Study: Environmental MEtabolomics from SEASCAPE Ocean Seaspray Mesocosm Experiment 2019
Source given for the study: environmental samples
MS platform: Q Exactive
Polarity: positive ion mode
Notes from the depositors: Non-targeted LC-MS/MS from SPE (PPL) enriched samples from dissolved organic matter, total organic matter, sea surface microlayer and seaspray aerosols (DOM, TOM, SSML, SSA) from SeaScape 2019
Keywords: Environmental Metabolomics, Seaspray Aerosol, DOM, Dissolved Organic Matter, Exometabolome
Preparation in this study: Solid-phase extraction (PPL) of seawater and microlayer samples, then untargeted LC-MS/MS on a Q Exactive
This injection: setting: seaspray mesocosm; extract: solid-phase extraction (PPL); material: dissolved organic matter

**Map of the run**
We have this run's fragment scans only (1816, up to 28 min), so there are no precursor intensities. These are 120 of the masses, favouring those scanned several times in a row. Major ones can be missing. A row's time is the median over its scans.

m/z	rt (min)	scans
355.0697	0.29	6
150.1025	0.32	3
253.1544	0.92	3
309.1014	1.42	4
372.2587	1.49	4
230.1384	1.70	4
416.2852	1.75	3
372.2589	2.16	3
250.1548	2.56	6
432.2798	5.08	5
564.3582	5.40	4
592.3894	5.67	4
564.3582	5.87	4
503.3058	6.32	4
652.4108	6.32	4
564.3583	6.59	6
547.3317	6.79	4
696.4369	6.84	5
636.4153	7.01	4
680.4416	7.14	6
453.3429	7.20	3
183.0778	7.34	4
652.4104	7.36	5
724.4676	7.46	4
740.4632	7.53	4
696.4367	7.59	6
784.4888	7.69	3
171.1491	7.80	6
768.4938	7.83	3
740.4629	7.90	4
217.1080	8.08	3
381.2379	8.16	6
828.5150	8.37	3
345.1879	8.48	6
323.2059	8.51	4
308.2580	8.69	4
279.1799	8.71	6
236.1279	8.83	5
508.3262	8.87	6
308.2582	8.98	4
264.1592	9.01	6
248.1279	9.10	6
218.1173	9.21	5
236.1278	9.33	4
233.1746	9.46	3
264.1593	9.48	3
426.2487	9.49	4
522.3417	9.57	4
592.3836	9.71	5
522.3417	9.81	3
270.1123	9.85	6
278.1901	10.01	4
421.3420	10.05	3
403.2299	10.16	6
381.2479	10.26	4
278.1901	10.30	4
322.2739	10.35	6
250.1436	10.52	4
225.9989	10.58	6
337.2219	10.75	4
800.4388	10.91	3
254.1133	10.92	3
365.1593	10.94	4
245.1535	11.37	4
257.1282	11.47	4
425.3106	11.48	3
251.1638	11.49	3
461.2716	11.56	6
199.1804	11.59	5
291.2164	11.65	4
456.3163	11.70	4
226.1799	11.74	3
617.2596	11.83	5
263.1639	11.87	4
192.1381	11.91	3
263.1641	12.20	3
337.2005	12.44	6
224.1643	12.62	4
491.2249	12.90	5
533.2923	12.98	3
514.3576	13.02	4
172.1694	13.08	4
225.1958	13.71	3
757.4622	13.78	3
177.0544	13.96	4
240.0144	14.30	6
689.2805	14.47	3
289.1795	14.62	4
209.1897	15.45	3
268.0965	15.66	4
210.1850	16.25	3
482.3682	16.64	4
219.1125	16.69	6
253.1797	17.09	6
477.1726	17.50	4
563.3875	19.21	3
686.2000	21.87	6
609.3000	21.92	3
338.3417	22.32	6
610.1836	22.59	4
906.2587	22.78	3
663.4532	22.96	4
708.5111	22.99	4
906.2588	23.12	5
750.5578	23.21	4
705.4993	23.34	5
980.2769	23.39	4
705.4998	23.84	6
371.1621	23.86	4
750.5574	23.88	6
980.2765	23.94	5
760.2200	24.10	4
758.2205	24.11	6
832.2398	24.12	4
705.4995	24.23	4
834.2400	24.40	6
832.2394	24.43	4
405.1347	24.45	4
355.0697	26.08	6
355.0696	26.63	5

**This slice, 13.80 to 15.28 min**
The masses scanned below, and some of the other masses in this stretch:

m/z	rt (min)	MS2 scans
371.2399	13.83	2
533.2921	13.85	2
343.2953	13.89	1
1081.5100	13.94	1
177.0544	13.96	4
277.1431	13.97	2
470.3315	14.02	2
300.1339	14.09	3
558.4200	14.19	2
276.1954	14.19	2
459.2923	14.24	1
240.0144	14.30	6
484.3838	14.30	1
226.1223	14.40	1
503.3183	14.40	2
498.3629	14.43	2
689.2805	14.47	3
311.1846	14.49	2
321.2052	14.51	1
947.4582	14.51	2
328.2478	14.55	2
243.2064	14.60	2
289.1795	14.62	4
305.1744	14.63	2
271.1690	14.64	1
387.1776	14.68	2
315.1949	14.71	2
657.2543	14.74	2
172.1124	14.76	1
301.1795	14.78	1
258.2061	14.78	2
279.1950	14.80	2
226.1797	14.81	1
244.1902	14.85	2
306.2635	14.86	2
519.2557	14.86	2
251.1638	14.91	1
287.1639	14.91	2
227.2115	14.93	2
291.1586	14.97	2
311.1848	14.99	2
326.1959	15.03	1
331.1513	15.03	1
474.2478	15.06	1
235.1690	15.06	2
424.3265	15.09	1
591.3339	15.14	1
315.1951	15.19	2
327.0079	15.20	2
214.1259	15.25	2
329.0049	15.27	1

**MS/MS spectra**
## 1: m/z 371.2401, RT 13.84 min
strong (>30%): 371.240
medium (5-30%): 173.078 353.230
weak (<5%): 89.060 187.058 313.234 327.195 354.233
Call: C18H36NaO6+; most likely C18H36O6 as [M+Na]+. No structure assigned. Estimated probability 0.99.
Annotated peaks: 89.060 = C4H9O2+; 173.078 = C6H14NaO4+; 187.058 = C6H12NaO5+; 353.230 = C18H34NaO5+ (H2O lost); 371.240 = precursor

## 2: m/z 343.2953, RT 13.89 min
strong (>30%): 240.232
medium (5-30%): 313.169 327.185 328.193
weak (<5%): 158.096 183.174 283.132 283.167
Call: Ion formula C19H39N2O3+; adduct and structure open. Estimated probability 1.00. Likely class: Carboxylic acids and derivatives.
Annotated peaks: 240.232 = C15H30NO+

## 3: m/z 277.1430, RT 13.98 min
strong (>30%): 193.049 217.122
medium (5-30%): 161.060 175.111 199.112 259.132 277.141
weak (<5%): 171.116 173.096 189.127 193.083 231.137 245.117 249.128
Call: Ion formula C16H21O4+; adduct and structure open. Estimated probability 0.98.
Annotated peaks: 161.060 = C10H9O2+; 175.111 = C12H15O+; 193.049 = C10H9O4+ (C6H12 lost); 199.112 = C14H15O+ (C2H6O3 lost); 217.122 = C14H17O2+ (C2H4O2 lost); 259.132 = C16H19O3+ (H2O lost); 277.141 = precursor

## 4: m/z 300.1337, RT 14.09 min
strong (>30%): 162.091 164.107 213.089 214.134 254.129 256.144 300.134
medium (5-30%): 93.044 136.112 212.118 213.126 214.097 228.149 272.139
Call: C16H18N3O3+; most likely C16H17N3O3 as [M+H]+. No structure assigned. Estimated probability 0.93.
Annotated peaks: 93.044 = C5H5N2+; 136.112 = C9H14N+; 162.091 = C10H12NO+; 164.107 = C10H14NO+; 212.118 = C13H14N3+ (C3H4O3 lost); 213.089 = C12H11N3O+•; 213.126 = C13H15N3+•; 214.097 = C12H12N3O+ (C4H6O2 lost); 214.134 = C13H16N3+ (C3H2O3 lost); 228.149 = C14H18N3+ (C2O3 lost); 254.129 = C15H16N3O+ (CH2O2 lost); 256.144 = C15H18N3O+ (CO2 lost); 272.139 = C15H18N3O2+ (CO lost); 300.134 = precursor

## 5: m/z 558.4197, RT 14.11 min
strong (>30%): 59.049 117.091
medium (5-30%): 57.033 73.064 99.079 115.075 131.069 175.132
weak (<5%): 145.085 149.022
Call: PPG (9), CC(O)COC(C)COC(C)COC(C)COC(C)COC(C)COC(C)COC(C)COC(C)CO; C27H56O10, [M+NH4]+. No standard was run. Estimated probability 0.96.
Annotated peaks: 57.033 = C3H5O+; 59.049 = C3H7O+; 73.064 = C4H9O+; 99.079 = C6H11O+; 115.075 = C6H11O2+; 117.091 = C6H13O2+; 131.069 = C6H11O3+; 175.132 = C9H19O3+
Candidates for C27H56O10 [M+NH4]+, with the chance of each: 96% PPG (9), CC(O)COC(C)COC(C)COC(C)COC(C)COC(C)COC(C)COC(C)COC(C)CO; 4% something else

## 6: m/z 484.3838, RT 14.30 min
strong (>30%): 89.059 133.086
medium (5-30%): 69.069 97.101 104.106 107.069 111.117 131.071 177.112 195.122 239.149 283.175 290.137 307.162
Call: C24H54NO8+; most likely C24H50O8 as [M+NH4]+. No structure assigned. Estimated probability 0.96.
Annotated peaks: 69.069 = C5H9+; 89.059 = C4H9O2+; 97.101 = C7H13+; 107.069 = C4H11O3+; 111.117 = C8H15+; 131.071 = C6H11O3+; 133.086 = C6H13O3+; 177.112 = C8H17O4+; 195.122 = C8H19O5+; 239.149 = C10H23O6+; 283.175 = C12H27O7+
Candidates for C24H50O8 [M+NH4]+, with the chance of each: 26% OCCCCCCCCCCCCOCCOCCOCCOCCOCCOCCO; 6% CCCCCCCCCCC(O)COCCOCCOCCOCCOCCOCCO; 68% something else

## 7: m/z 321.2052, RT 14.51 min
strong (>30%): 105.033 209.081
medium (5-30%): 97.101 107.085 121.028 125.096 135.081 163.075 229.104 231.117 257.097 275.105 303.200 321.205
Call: Best ion formula, uncertain: C19H29O4+. Estimated probability 0.80.
Annotated peaks: 97.101 = C7H13+; 105.033 = C7H5O+; 107.085 = C8H11+; 121.028 = C7H5O2+; 125.096 = C8H13O+; 135.081 = C9H11O+; 163.075 = C10H11O2+; 209.081 = C11H13O4+; 321.205 = precursor

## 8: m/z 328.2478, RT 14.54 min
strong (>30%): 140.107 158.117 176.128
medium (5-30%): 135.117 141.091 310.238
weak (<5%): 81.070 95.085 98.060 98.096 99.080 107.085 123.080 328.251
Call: Level 2: C18H33NO4 | [M+H]+ | CC(C)CC1NC(=O)CCCCCCCC(C)OC(=O)CC1O.
Annotated peaks: 107.085 = C8H11+; 123.080 = C8H11O+; 135.117 = C10H15+; 140.107 = C8H14NO+; 158.117 = C8H16NO2+; 176.128 = C8H18NO3+; 310.238 = C18H32NO3+ (H2O lost); 328.251 = precursor

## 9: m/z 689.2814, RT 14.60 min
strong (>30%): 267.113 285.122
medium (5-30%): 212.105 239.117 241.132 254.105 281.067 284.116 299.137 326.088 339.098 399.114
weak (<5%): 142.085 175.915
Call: Best ion formula, uncertain: C36H41N4O10+. Estimated probability 0.69.
Annotated peaks: 239.117 = C15H15N2O+; 241.132 = C15H17N2O+; 254.105 = C15H14N2O2+•; 267.113 = C16H15N2O2+; 281.067 = C14H9N4O3+; 285.122 = C16H17N2O3+; 339.098 = C18H15N2O5+; 399.114 = C15H19N4O9+

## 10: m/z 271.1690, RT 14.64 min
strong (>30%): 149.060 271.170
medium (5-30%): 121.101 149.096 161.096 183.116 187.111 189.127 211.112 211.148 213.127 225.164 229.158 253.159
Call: Ion formula C18H23O2+; adduct and structure open. Estimated probability 0.98.
Annotated peaks: 121.101 = C9H13+; 149.060 = C9H9O2+; 149.096 = C10H13O+; 161.096 = C11H13O+; 183.116 = C14H15+ (C4H8O2 lost); 187.111 = C13H15O+ (C5H8O lost); 189.127 = C13H17O+ (C5H6O lost); 211.112 = C15H15O+ (C3H8O lost); 211.148 = C16H19+ (C2H4O2 lost); 213.127 = C15H17O+ (C3H6O lost); 225.164 = C17H21+ (CH2O2 lost); 229.158 = C16H21O+ (C2H2O lost); 253.159 = C18H21O+ (H2O lost); 271.170 = precursor

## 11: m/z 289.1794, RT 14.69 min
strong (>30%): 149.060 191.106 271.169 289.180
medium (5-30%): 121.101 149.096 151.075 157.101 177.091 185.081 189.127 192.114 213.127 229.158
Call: Ion formula C18H25O3+; adduct and structure open. Estimated probability 1.00.
Annotated peaks: 121.101 = C9H13+; 149.060 = C9H9O2+; 149.096 = C10H13O+; 151.075 = C9H11O2+; 157.101 = C12H13+; 177.091 = C11H13O2+; 189.127 = C13H17O+; 191.106 = C12H15O2+ (C6H10O lost); 192.114 = C12H16O2+•; 213.127 = C15H17O+ (C3H8O2 lost); 229.158 = C16H21O+ (C2H4O2 lost); 271.169 = C18H23O2+ (H2O lost); 289.180 = precursor

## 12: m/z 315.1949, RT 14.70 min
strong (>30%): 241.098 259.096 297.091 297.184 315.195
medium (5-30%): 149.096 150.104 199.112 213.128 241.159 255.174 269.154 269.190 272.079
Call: Ion formula C20H27O3+; adduct and structure open. Estimated probability 1.00.
Annotated peaks: 149.096 = C10H13O+; 150.104 = C10H14O+•; 199.112 = C14H15O+; 241.159 = C17H21O+ (C3H6O2 lost); 255.174 = C18H23O+ (C2H4O2 lost); 269.154 = C18H21O2+ (C2H6O lost); 269.190 = C19H25O+ (CH2O2 lost); 297.184 = C20H25O2+ (H2O lost); 315.195 = precursor
Candidates for C20H26O3 [M+H]+, with the chance of each: 14% 4-Oxoretinoic acid, CC(C=CC1=C(C)C(=O)CCC1(C)C)=CC=CC(C)=CC(=O)O; 86% something else

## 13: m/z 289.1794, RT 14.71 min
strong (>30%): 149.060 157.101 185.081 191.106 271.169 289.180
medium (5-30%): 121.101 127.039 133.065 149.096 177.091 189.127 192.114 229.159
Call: C18H25O3+; most likely C18H24O3 as [M+H]+. No structure assigned. Estimated probability 0.88.
Annotated peaks: 121.101 = C9H13+; 127.039 = C6H7O3+; 133.065 = C9H9O+; 149.060 = C9H9O2+; 149.096 = C10H13O+; 157.101 = C12H13+; 177.091 = C11H13O2+; 189.127 = C13H17O+; 191.106 = C12H15O2+ (C6H10O lost); 192.114 = C12H16O2+•; 229.159 = C16H21O+ (C2H4O2 lost); 271.169 = C18H23O2+ (H2O lost); 289.180 = precursor

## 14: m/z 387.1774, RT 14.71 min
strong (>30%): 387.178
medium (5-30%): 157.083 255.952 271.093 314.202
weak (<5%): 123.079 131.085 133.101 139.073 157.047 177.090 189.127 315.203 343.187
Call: Best ion formula, uncertain: C20H28NaO6+. Estimated probability 0.68.
Annotated peaks: 123.079 = C8H11O+; 131.085 = C10H11+; 133.101 = C10H13+; 139.073 = C6H12NaO2+; 157.047 = C5H10NaO4+; 157.083 = C6H14NaO3+; 177.090 = C11H13O2+; 189.127 = C13H17O+; 271.093 = C14H16NaO4+; 343.187 = C19H28NaO4+ (CO2 lost); 387.178 = precursor

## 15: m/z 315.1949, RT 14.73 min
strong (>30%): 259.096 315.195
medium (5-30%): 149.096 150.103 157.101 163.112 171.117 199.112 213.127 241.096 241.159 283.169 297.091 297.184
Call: Ion formula C20H27O3+; adduct and structure open. Estimated probability 1.00.
Annotated peaks: 149.096 = C10H13O+; 150.103 = C10H14O+•; 157.101 = C12H13+; 163.112 = C11H15O+; 171.117 = C13H15+; 199.112 = C14H15O+; 213.127 = C15H17O+; 283.169 = C19H23O2+ (CH4O lost); 297.184 = C20H25O2+ (H2O lost); 315.195 = precursor
Candidates for C20H26O3 [M+H]+, with the chance of each: 14% 4-Oxoretinoic acid, CC(C=CC1=C(C)C(=O)CCC1(C)C)=CC=CC(C)=CC(=O)O; 86% something else

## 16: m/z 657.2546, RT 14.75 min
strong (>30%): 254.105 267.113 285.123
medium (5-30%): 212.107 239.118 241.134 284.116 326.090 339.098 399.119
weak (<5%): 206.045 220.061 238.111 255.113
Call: Best ion formula, uncertain: C35H37N4O9+. Estimated probability 0.69.
Annotated peaks: 212.107 = C14H14NO+; 239.118 = C15H15N2O+; 241.134 = C15H17N2O+; 254.105 = C15H14N2O2+•; 267.113 = C16H15N2O2+; 284.116 = C16H16N2O3+•; 285.123 = C16H17N2O3+; 339.098 = C18H15N2O5+; 399.119 = C20H19N2O7+

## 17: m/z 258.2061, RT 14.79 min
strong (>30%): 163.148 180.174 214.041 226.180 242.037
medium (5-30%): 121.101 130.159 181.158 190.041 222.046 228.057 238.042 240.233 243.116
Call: C14H28NO3+; most likely C14H27NO3 as [M+H]+. No structure assigned. Estimated probability 0.92. Likely class: Fatty Acyls. A better scan would help confirm this.
Annotated peaks: 121.101 = C9H13+; 130.159 = C8H20N+; 163.148 = C12H19+; 180.174 = C12H22N+ (C2H6O3 lost); 181.158 = C12H21O+ (C2H7NO2 lost); 226.180 = C13H24NO2+ (CH4O lost)

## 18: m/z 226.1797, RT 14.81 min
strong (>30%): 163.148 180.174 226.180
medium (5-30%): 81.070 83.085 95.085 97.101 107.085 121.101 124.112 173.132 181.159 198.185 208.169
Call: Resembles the [M+H-H2O]+ spectrum of Brassylic acid (O=C(O)CCCCCCCCCCCC(=O)O, m/z 227.1642); the precursor differs by +HN -O. Ion formula C13H24NO2+. The link is tentative.
Annotated peaks: 81.070 = C6H9+; 83.085 = C6H11+; 95.085 = C7H11+; 97.101 = C7H13+; 107.085 = C8H11+; 121.101 = C9H13+; 124.112 = C8H14N+; 163.148 = C12H19+ (CH5NO2 lost); 173.132 = C13H17+ (2 H2O + NH3 lost); 180.174 = C12H22N+ (CH2O2 lost); 181.159 = C12H21O+ (CH3NO lost); 208.169 = C13H22NO+ (H2O lost); 226.180 = precursor

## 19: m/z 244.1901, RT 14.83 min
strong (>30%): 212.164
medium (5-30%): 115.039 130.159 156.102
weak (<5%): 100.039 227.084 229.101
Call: C13H26NO3+; most likely C13H25NO3 as [M+H]+. No structure assigned. Estimated probability 0.99.
Annotated peaks: 100.039 = C4H6NO2+; 115.039 = C5H7O3+; 130.159 = C8H20N+; 156.102 = C8H14NO2+ (C5H12O lost); 212.164 = C12H22NO2+ (CH4O lost)
Candidates for C13H25NO3 [M+H]+, with the chance of each: 24% methyl 4-[bis(2-methylpropyl)amino]-4-oxobutanoate, COC(=O)CCC(=O)N(CC(C)C)CC(C)C; 15% CCCCN(CCCC)C(=O)CCC(=O)OC (in silico); 61% something else

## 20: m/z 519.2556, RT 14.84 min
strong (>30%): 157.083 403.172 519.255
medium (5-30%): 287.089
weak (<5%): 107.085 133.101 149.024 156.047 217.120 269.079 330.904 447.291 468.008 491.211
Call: Best ion formula, uncertain: C26H40NaO9+. Estimated probability 0.81.
Annotated peaks: 157.083 = C6H14NaO3+; 269.079 = C14H14NaO4+; 287.089 = C14H16NaO5+; 403.172 = C20H28NaO7+; 519.255 = precursor

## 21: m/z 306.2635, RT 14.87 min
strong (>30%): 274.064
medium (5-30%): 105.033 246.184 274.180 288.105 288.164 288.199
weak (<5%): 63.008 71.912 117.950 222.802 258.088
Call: Best ion formula, uncertain: C16H36NO4+. A better scan would help confirm this.

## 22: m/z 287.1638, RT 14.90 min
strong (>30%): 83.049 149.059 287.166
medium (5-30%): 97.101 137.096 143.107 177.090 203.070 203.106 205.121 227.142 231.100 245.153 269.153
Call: Ion formula C18H23O3+; adduct and structure open. Estimated probability 0.99.
Annotated peaks: 83.049 = C5H7O+; 97.101 = C7H13+; 137.096 = C9H13O+; 143.107 = C8H15O2+; 149.059 = C9H9O2+; 177.090 = C11H13O2+; 203.070 = C12H11O3+ (C6H12 lost); 203.106 = C13H15O2+ (C5H8O lost); 205.121 = C13H17O2+ (C5H6O lost); 227.142 = C16H19O+ (C2H4O2 lost); 245.153 = C16H21O2+ (C2H2O lost); 269.153 = C18H21O2+ (H2O lost); 287.166 = precursor

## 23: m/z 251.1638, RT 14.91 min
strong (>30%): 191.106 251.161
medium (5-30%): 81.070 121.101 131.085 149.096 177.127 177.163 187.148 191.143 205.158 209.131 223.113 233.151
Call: Ion formula C15H23O3+; adduct and structure open. Estimated probability 1.00.
Annotated peaks: 81.070 = C6H9+; 121.101 = C9H13+; 131.085 = C10H11+; 149.096 = C10H13O+; 177.127 = C12H17O+ (C3H6O2 lost); 177.163 = C13H21+ (C2H2O3 lost); 187.148 = C14H19+ (CH2O2 + H2O lost); 191.106 = C12H15O2+ (C3H8O lost); 191.143 = C13H19O+ (C2H4O2 lost); 205.158 = C14H21O+ (CH2O2 lost); 251.161 = precursor

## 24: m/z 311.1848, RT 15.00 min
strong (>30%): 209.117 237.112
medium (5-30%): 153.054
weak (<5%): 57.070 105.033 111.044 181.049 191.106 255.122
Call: C17H27O5+; most likely C17H26O5 as [M+H]+. No structure assigned. Estimated probability 0.83.
Annotated peaks: 153.054 = C8H9O3+; 181.049 = C9H9O4+; 209.117 = C12H17O3+; 237.112 = C13H17O4+ (C4H10O lost)

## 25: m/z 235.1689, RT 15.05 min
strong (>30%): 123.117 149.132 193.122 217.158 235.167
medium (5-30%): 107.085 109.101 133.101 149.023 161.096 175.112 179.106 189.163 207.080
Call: Ion formula C15H23O2+; adduct and structure open. Estimated probability 1.00.
Annotated peaks: 107.085 = C8H11+; 109.101 = C8H13+; 123.117 = C9H15+; 133.101 = C10H13+; 149.132 = C11H17+ (C4H6O2 lost); 161.096 = C11H13O+ (C4H10O lost); 175.112 = C12H15O+ (C3H8O lost); 179.106 = C11H15O2+ (C4H8 lost); 189.163 = C14H21+ (CH2O2 lost); 193.122 = C12H17O2+ (C3H6 lost); 217.158 = C15H21O+ (H2O lost); 235.167 = precursor

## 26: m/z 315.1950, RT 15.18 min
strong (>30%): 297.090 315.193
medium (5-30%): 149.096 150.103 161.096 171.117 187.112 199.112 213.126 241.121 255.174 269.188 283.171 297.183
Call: Ion formula C20H27O3+; adduct and structure open. Estimated probability 1.00.
Annotated peaks: 149.096 = C10H13O+; 150.103 = C10H14O+•; 161.096 = C11H13O+; 171.117 = C13H15+; 187.112 = C13H15O+; 199.112 = C14H15O+; 213.126 = C15H17O+; 241.121 = C16H17O2+ (C4H10O lost); 255.174 = C18H23O+ (C2H4O2 lost); 315.193 = precursor

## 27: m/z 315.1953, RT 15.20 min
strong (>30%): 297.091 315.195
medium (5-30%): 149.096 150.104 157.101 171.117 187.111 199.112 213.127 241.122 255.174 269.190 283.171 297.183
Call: Ion formula C20H27O3+; adduct and structure open. Estimated probability 1.00.
Annotated peaks: 149.096 = C10H13O+; 150.104 = C10H14O+•; 157.101 = C12H13+; 171.117 = C13H15+; 187.111 = C13H15O+; 199.112 = C14H15O+; 213.127 = C15H17O+; 241.122 = C16H17O2+ (C4H10O lost); 255.174 = C18H23O+ (C2H4O2 lost); 269.190 = C19H25O+ (CH2O2 lost); 297.183 = C20H25O2+ (H2O lost); 315.195 = precursor

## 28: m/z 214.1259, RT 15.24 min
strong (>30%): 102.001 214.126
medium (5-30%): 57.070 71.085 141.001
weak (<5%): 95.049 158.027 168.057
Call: Octhilinone, CCCCCCCCn1sccc1=O; C11H19NOS, [M+H]+. No standard was run. Estimated probability 0.91. Likely class: Heteroaromatic compounds.
Annotated peaks: 57.070 = C4H9+; 71.085 = C5H11+; 102.001 = C3H4NOS+; 214.126 = precursor
Candidates for C11H19NOS [M+H]+, with the chance of each: 91% Octhilinone, CCCCCCCCn1sccc1=O; 9% something else

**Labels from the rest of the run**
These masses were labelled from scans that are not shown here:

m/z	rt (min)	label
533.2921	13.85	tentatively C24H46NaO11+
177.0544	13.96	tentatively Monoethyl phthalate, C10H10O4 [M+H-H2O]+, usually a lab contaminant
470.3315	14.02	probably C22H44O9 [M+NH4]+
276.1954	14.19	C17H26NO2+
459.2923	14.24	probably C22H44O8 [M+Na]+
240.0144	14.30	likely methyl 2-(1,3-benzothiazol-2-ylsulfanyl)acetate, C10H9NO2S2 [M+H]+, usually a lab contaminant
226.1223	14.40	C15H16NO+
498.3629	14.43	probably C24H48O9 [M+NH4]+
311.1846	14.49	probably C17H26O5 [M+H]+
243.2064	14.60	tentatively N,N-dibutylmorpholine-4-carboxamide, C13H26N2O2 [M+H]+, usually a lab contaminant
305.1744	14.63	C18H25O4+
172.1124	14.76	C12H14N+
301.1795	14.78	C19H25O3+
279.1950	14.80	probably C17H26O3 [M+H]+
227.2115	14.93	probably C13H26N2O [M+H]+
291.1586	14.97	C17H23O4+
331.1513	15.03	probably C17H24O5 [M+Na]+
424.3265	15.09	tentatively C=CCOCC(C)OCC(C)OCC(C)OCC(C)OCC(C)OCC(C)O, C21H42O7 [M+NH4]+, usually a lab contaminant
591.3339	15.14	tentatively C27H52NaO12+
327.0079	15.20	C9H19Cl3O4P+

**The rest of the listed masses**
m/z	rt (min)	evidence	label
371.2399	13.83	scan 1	probably C18H36O6 [M+Na]+
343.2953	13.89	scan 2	C19H39N2O3+
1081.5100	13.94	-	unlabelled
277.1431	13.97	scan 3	C16H21O4+
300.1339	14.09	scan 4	probably C16H17N3O3 [M+H]+
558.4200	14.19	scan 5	PPG (9), C27H56O10 [M+NH4]+, usually a lab contaminant
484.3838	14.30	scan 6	probably C24H50O8 [M+NH4]+
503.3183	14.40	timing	probably [M+Na]+ of the molecule that gives 498.3629 (C24H48O9)
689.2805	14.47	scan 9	tentatively C36H41N4O10+
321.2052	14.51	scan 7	tentatively C19H29O4+
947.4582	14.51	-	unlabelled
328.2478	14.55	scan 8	putatively CC(C)CC1NC(=O)CCCCCCCC(C)OC(=O)CC1O, C18H33NO4 [M+H]+
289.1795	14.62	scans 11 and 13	probably C18H24O3 [M+H]+
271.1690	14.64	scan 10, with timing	probably [M+H-H2O]+ of the molecule that gives 289.1795 (C18H24O3)
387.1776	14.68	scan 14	tentatively C20H28NaO6+
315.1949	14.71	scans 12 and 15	C20H27O3+
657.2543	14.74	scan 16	tentatively C35H37N4O9+
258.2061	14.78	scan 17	probably C14H27NO3 [M+H]+
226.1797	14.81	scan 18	C13H24NO2+
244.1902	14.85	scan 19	probably C13H25NO3 [M+H]+
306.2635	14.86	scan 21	tentatively C16H36NO4+
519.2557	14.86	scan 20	tentatively C26H40NaO9+
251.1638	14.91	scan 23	C15H23O3+
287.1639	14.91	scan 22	C18H23O3+
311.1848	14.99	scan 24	probably C17H26O5 [M+H]+
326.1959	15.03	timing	probably [M+NH4]+ of the molecule that gives 331.1513 (C17H24O5)
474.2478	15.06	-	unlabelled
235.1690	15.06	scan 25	C15H23O2+
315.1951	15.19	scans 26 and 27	C20H27O3+
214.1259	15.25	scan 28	Octhilinone, C11H19NOS [M+H]+, usually a lab contaminant
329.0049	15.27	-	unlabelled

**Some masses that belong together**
- At 14.43 min, 2 masses probably come from one molecule, C24H48O9: 498.3629 [M+NH4]+ and 503.3183 [M+Na]+.
- At 14.62 min, 2 masses probably come from one molecule, C18H24O3: 289.1795 [M+H]+ and 271.1690 [M+H-H2O]+.
- At 15.03 min, 2 masses probably come from one molecule, C17H24O5: 331.1513 [M+Na]+ and 326.1959 [M+NH4]+.